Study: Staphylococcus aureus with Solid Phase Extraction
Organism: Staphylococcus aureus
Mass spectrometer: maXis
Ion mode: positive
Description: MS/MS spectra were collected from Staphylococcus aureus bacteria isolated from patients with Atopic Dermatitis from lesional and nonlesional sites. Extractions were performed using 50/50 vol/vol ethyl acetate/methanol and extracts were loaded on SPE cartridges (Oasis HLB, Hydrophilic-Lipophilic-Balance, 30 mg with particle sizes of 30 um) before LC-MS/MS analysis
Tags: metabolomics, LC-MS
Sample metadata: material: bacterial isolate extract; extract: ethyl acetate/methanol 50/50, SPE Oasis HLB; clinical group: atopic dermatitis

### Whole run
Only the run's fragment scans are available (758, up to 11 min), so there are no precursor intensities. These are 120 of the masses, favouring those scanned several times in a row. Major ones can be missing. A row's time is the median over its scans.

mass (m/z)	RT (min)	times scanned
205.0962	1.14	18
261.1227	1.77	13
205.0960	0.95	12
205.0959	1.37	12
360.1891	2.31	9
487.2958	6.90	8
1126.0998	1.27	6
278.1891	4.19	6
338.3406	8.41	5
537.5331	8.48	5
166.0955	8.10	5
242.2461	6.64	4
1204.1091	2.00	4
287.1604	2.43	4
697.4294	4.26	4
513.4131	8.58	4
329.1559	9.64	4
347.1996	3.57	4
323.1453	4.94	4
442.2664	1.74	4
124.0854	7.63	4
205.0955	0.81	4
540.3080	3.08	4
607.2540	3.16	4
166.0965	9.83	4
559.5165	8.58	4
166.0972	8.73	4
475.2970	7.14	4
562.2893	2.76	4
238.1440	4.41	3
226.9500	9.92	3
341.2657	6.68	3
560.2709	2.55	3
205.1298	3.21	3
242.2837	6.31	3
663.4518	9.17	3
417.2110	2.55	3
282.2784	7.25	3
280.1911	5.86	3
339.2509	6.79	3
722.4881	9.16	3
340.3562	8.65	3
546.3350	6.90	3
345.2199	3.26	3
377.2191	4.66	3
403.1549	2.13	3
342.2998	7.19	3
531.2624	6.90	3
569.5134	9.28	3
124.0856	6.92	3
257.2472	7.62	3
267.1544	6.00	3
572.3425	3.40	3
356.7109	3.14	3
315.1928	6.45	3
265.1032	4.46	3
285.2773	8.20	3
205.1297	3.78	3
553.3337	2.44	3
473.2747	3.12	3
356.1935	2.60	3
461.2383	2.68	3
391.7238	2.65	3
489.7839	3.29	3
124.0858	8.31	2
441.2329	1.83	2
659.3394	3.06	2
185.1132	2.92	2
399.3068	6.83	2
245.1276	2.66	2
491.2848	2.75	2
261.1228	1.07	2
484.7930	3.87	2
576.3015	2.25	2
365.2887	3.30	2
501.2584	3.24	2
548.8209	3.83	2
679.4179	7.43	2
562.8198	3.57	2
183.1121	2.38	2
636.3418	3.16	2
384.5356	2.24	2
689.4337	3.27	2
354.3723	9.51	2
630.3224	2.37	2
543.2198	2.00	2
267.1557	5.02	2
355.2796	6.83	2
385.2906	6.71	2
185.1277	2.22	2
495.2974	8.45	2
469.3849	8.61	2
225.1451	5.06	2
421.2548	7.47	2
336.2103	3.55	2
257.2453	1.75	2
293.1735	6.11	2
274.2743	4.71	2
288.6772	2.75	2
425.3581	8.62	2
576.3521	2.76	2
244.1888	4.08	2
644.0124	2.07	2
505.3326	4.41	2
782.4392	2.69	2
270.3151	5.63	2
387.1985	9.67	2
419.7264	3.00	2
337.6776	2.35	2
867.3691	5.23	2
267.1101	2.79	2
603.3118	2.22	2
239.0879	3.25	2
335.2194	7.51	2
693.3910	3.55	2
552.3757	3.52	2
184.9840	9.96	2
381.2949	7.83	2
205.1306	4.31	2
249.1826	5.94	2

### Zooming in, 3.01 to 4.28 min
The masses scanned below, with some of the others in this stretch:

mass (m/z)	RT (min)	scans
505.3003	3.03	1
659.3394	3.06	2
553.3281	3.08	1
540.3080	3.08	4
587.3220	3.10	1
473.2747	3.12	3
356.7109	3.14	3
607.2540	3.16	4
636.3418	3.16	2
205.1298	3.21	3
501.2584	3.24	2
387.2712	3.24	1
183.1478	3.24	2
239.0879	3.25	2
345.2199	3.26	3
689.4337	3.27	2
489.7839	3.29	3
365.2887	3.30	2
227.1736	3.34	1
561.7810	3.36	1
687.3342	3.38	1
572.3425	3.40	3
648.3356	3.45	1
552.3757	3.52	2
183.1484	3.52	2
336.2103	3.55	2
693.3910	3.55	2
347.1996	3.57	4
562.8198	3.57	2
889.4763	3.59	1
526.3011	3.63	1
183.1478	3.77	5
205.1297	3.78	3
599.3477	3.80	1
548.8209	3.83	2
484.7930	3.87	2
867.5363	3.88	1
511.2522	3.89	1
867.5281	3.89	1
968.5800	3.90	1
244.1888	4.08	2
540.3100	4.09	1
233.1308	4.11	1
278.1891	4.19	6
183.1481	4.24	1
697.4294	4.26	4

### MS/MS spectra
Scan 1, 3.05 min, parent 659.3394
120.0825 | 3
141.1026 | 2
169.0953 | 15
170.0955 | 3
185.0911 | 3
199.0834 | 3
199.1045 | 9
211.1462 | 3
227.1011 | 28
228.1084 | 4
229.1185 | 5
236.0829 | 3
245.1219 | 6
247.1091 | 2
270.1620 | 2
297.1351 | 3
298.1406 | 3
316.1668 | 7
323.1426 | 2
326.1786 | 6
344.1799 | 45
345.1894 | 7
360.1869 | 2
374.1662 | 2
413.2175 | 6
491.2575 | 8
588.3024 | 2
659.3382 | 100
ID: Ion C32H47N6O9+, likely [M+H]+ of C32H46N6O9; structure open. Confidence 0.94. Likely class: Carboxylic acids and derivatives.
Structure candidates for C32H46N6O9 [M+H]+, most likely first:
  CC(N)C(=O)N1CCCC1C(=O)NC(Cc1ccccc1)C(=O)N1CCCC1C(=O)NC(CCC(=O)O)C(=O)NC(C(=O)O)C(C)C (in silico) 0.22
  other 0.78
Peak formulas, by exact mass:
  659.3382 C32H47N6O9+ (precursor)
  588.3024 C29H42N5O8+ (C3H5NO lost)
  236.0829 C14H10N3O+
  211.1462 C16H19+
  199.1045 C4H15N4O5+
  185.0911 C8H13N2O3+
  170.0955 C12H12N+
  141.1026 C7H13N2O+

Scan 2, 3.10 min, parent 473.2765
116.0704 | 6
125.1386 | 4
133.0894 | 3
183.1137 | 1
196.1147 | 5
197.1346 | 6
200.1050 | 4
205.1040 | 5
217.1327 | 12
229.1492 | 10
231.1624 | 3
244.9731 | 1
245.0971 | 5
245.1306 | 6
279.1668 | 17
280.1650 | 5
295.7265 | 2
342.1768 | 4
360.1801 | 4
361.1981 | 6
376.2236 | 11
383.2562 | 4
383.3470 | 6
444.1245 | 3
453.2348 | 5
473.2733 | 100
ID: Ion C25H37N4O5+, likely [M+H]+ of C25H36N4O5; structure open. Confidence 0.93. Likely class: Polypeptides. A better scan would help confirm this.
Peak formulas, by exact mass:
  473.2733 C25H37N4O5+ (precursor)
  376.2236 C20H30N3O4+ (C5H7NO lost)
  360.1801 C20H26NO5+
  342.1768 C19H24N3O3+
  280.1650 C14H22N3O3+
  245.1306 C19H17+
  245.0971 C18H13O+
  217.1327 C13H17N2O+
  183.1137 C9H15N2O2+
  116.0704 C5H10NO2+

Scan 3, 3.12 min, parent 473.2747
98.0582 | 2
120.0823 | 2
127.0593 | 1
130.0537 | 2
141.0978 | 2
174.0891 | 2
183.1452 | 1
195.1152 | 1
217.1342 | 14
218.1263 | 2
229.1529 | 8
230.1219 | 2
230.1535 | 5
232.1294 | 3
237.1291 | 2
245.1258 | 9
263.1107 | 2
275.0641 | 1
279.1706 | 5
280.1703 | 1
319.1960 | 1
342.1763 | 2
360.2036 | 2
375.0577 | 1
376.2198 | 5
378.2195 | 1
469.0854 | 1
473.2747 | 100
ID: Ion C25H37N4O5+, likely [M+H]+ of C25H36N4O5; structure open. Confidence 0.92.
Peak formulas, by exact mass:
  473.2747 C25H37N4O5+ (precursor)
  378.2195 C23H28N3O2+
  376.2198 C20H30N3O4+ (C5H7NO lost)
  360.2036 C23H26N3O+
  342.1763 C19H24N3O3+
  319.1960 C13H27N4O5+
  280.1703 C19H22NO+
  275.0641 C13H11N2O5+
  263.1107 C12H15N4O3+
  237.1291 C17H17O+
  232.1294 C9H18N3O4+
  230.1535 C15H20NO+
  229.1529 C11H21N2O3+
  218.1263 C12H16N3O+
  217.1342 C13H17N2O+
  195.1152 C15H15+
  127.0593 C4H7N4O+

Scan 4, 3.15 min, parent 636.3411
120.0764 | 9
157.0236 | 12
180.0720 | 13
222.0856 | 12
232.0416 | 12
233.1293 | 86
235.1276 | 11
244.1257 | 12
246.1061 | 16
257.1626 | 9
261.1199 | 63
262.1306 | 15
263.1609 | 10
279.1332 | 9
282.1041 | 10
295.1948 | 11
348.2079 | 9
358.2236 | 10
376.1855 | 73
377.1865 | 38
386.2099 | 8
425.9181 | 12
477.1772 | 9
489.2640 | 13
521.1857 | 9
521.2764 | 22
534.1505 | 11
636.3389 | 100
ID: Ion C34H46N5O7+, likely [M+H]+ of C34H45N5O7; structure open. A better scan would help confirm this. Confidence 0.84.
Peak formulas, by exact mass:
  636.3389 C34H46N5O7+ (precursor)
  521.2764 C29H37N4O5+
  477.1772 C25H25N4O6+
  377.1865 C23H25N2O3+
  295.1948 C11H27N4O5+
  279.1332 C14H19N2O4+
  235.1276 C9H19N2O5+
  222.0856 C10H12N3O3+
  157.0236 C5H5N2O4+
  120.0764 C3H10N3O2+

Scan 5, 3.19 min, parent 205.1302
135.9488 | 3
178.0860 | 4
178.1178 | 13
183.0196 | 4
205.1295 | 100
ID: Best ion formula, uncertain: C10H18N2NaO+. A better scan would help confirm this. Confidence 0.82.
Peak formulas, by exact mass:
  205.1295 C10H18N2NaO+ (precursor)
  178.1178 C9H17NNaO+ (HCN lost)

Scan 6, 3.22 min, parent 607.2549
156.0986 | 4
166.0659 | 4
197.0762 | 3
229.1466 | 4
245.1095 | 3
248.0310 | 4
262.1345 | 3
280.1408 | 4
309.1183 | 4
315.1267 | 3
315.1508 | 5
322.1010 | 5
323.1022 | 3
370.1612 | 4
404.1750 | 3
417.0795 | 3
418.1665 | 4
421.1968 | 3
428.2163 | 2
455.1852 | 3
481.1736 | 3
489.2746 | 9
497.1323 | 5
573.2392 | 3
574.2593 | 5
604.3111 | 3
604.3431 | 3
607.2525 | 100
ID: Neutral losses: C8H13NO5 to 404.1750. No formula scored well. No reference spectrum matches.

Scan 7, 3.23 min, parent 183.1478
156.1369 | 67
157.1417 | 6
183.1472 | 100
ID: Ion C10H19N2O+, likely [M+H]+ of C10H18N2O; structure open. Confidence 0.99.
Peak formulas, by exact mass:
  183.1472 C10H19N2O+ (precursor)
  156.1369 C9H18NO+ (HCN lost)

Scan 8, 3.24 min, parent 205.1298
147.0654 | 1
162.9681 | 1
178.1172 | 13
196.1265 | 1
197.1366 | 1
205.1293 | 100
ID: Best ion formula, uncertain: C10H18N2NaO+. A better scan would help confirm this.

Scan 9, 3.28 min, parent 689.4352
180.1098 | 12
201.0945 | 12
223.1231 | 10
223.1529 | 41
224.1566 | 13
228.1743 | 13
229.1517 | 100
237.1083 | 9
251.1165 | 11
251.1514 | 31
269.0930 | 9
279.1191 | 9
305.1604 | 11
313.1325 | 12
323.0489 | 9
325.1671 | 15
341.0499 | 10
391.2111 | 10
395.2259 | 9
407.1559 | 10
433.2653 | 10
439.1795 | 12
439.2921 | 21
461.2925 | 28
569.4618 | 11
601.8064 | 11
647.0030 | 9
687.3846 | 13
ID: Ion C34H57N8O7+, likely [M+H]+ of C34H56N8O7; structure open. A better scan would help confirm this. Confidence 0.88.
Structure candidates for C34H56N8O7 [M+H]+, most likely first:
  CC(C)CC(NC(=O)C1CCCN1C(=O)C(CC(C)C)NC(=O)C1CCCN1C(=O)C(CC(C)C)NC(=O)C(N)Cc1cnc[nH]1)C(=O)O 0.22
  other 0.78
Peak formulas, by exact mass:
  407.1559 C18H23N4O7+
  251.1165 C16H15N2O+
  228.1743 C16H22N+

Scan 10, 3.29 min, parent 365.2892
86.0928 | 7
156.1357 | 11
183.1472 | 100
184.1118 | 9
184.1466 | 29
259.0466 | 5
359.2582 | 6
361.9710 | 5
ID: The ion is C20H37N4O2+. Confidence 0.97.
Peak formulas, by exact mass:
  184.1118 C13H14N+
  183.1472 C10H19N2O+

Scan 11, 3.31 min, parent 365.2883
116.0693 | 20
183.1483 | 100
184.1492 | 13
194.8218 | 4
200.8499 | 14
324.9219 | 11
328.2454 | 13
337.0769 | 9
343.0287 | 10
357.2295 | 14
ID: The ion is C20H37N4O2+. A better scan would help confirm this. Confidence 0.95.
Peak formulas, by exact mass:
  183.1483 C10H19N2O+
  116.0693 C5H10NO2+

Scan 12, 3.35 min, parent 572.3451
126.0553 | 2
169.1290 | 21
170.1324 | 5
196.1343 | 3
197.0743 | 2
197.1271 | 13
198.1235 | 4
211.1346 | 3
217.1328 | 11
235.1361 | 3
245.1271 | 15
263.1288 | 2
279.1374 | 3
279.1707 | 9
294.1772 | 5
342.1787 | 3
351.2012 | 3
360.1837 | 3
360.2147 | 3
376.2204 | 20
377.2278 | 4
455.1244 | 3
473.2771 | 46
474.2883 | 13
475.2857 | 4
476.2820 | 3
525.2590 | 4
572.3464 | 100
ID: [M+H]+ of C30H45N5O6; a weak lead is CC(C)CC(NC(=O)C(Cc1ccccc1)NC(=O)C1CCCN1C(=O)C1CCCN1C(=O)C(N)C(C)C)C(=O)O or something close to it. Confidence 0.51. Likely class: Polypeptides.
Peak formulas, by exact mass:
  572.3464 C30H46N5O6+ (precursor)
  476.2820 C24H38N5O5+ (C6H8O lost)
  475.2857 C25H39N4O5+ (C5H7NO lost)
  473.2771 C25H37N4O5+ (C5H9NO lost)
  360.1837 C14H26N5O6+
  351.2012 C17H27N4O4+
  279.1374 C19H19O2+
  245.1271 C14H17N2O2+
  217.1328 C13H17N2O+
  198.1235 C9H16N3O2+
  197.1271 C10H17N2O2+
  196.1343 C11H18NO2+
  126.0553 C6H8NO2+

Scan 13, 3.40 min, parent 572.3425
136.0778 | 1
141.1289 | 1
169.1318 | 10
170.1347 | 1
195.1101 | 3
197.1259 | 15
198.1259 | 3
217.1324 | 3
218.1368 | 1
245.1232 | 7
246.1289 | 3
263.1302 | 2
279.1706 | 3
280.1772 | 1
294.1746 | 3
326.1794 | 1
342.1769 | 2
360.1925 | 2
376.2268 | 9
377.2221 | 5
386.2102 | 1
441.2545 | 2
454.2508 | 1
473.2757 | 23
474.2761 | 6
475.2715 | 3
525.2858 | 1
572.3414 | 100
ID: [M+H]+ of C30H45N5O6; a weak lead is CC(C)CC(NC(=O)C(Cc1ccccc1)NC(=O)C1CCCN1C(=O)C1CCCN1C(=O)C(N)C(C)C)C(=O)O or something close to it. Confidence 0.52.
Structure candidates for C30H45N5O6 [M+H]+, most likely first:
  CC(C)CC(NC(=O)C(Cc1ccccc1)NC(=O)C1CCCN1C(=O)C1CCCN1C(=O)C(N)C(C)C)C(=O)O 0.30
  CCC(C)C(NC(=O)C(Cc1ccccc1)NC(=O)C1CCCN1C(=O)C1CCCN1C(=O)C(N)C(C)C)C(=O)O (in silico) 0.03
  other 0.67
Peak formulas, by exact mass:
  572.3414 C30H46N5O6+ (precursor)
  475.2715 C28H35N4O3+
  473.2757 C25H37N4O5+ (C5H9NO lost)
  454.2508 C29H32N3O2+
  441.2545 C29H33N2O2+
  386.2102 C21H28N3O4+
  376.2268 C25H30NO2+
  360.1925 C19H26N3O4+
  326.1794 C14H24N5O4+
  294.1746 C10H24N5O5+
  263.1302 C16H15N4+
  245.1232 C9H17N4O4+
  217.1324 C13H17N2O+
  198.1259 C14H16N+
  169.1318 C9H17N2O+

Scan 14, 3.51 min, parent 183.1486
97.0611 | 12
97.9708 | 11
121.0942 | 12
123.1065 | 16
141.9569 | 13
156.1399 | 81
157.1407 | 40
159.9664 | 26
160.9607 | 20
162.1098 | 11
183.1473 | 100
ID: Best ion formula, uncertain: C10H19N2O+. This spectrum alone may not be enough to confirm it. Much of the strong signal is not assigned to this ion.

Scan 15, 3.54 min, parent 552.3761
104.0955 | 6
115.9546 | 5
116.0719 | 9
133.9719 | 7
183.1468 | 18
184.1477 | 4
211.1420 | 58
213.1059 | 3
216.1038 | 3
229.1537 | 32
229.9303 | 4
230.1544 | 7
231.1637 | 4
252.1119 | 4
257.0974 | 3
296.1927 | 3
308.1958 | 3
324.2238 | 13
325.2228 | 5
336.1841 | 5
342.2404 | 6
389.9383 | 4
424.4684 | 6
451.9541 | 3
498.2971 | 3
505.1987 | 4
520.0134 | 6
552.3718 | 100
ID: Best ion formula, uncertain: C28H50N5O6+. Confidence 0.58.
Structure candidates for C28H49N5O6 [M+H]+, most likely first:
  CCC(C)C(N)C(=O)N1CCCC1C(=O)NC(C(=O)N1CCCC1C(=O)NC(C(=O)O)C(C)CC)C(C)CC (in silico) 0.13
  other 0.87
Peak formulas, by exact mass:
  552.3718 C28H50N5O6+ (precursor)
  336.1841 C12H26N5O6+
  325.2228 C16H29N4O3+
  308.1958 C16H26N3O3+
  257.0974 C19H13O+
  252.1119 C15H14N3O+
  229.1537 C11H21N2O3+
  133.9719 C2NO6+
  116.0719 C5H10NO2+

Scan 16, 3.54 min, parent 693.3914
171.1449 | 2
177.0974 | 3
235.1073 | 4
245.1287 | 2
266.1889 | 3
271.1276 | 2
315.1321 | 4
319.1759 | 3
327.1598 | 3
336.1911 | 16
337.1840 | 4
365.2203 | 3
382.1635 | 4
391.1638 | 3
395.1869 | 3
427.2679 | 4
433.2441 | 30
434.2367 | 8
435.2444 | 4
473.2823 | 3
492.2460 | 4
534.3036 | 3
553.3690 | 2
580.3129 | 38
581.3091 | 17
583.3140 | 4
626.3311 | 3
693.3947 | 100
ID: Ion C35H54N6NaO7+, likely [M+Na]+ of C35H54N6O7; structure open. Another ion of the same compound would help confirm this. Confidence 0.81.

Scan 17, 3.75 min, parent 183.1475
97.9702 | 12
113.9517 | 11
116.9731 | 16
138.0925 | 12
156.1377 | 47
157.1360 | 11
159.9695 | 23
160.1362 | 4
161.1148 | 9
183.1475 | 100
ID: Best ion formula, uncertain: C10H19N2O+. May be an in-source fragment.

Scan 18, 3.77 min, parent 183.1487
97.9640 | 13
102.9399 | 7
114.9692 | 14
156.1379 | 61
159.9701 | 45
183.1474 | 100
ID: Best ion formula, uncertain: C10H19N2O+. May be an in-source fragment.

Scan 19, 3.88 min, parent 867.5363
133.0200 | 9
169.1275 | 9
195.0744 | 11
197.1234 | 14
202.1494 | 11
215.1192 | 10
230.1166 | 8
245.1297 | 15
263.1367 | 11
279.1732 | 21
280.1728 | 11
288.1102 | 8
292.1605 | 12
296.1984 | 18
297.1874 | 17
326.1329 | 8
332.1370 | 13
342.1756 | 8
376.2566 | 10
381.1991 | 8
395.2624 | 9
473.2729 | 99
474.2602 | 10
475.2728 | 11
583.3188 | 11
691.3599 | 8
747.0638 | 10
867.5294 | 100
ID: Ion C45H71N8O9+, likely [M+H]+ of C45H70N8O9; structure open. A better scan would help confirm this. Confidence 0.71.
Peak formulas, by exact mass:
  867.5294 C45H71N8O9+ (precursor)
  292.1605 C10H22N5O5+

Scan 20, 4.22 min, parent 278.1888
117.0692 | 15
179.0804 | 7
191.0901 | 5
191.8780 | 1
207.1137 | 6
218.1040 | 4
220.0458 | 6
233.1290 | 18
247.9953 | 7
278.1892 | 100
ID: The ion is C20H24N+. Confidence 1.00.
Peak formulas, by exact mass:
  278.1892 C20H24N+ (precursor)
  233.1290 C18H17+ (C2H7N lost)
  207.1137 C16H15+ (C4H9N lost)
  117.0692 C9H9+

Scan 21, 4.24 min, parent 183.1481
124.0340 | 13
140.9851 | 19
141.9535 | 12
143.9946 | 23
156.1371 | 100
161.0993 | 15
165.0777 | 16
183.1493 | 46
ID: Neutral losses: HCN to 156.1371. Tentative formulas, best first: C10H19N2O+ 0.13. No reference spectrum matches.

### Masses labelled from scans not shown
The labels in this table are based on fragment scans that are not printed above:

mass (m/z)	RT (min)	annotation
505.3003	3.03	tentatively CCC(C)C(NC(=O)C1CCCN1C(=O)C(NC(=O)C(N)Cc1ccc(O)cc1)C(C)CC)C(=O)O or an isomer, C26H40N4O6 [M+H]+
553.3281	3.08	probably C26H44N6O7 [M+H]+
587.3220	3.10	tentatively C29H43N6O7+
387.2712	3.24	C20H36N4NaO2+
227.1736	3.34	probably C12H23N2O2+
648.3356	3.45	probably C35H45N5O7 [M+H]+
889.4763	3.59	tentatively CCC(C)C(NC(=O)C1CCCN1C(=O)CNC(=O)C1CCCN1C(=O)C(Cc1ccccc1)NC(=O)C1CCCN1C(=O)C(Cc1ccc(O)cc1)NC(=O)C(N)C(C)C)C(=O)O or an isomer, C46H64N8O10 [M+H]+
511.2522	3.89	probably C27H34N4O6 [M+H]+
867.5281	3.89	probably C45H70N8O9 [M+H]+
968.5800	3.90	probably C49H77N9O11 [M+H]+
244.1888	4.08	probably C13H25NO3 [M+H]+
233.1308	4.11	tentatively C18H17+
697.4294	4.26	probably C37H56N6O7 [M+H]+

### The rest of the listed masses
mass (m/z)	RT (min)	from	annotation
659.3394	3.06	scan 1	probably C32H46N6O9 [M+H]+
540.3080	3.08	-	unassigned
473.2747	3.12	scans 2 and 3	probably C25H36N4O5 [M+H]+
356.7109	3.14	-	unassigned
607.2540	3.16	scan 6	unassigned
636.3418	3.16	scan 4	probably C34H45N5O7 [M+H]+
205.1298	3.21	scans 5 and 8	tentatively C10H18N2NaO+
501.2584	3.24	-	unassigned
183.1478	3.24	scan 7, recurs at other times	probably C10H18N2O [M+H]+ (perhaps background, or a peak's tail)
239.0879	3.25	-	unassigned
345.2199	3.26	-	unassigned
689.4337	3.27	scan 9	probably C34H56N8O7 [M+H]+
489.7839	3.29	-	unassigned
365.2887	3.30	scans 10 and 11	C20H37N4O2+
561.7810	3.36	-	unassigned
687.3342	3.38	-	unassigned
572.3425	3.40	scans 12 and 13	tentatively CC(C)CC(NC(=O)C(Cc1ccccc1)NC(=O)C1CCCN1C(=O)C1CCCN1C(=O)C(N)C(C)C)C(=O)O or an isomer, C30H45N5O6 [M+H]+
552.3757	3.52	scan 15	tentatively C28H50N5O6+
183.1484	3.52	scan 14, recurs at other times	tentatively C10H19N2O+ (the spectrum may be mixed) (perhaps background, or a peak's tail)
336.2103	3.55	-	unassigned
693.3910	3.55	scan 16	probably C35H54N6O7 [M+Na]+
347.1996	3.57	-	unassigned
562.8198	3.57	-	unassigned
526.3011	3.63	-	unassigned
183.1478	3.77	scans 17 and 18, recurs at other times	tentatively C10H19N2O+ (perhaps background, or a peak's tail)
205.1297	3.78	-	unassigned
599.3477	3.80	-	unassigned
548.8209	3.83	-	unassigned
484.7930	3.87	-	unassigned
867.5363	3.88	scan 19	probably C45H70N8O9 [M+H]+
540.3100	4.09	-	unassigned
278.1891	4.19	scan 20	C20H24N+
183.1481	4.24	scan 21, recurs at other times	unassigned (perhaps background, or a peak's tail)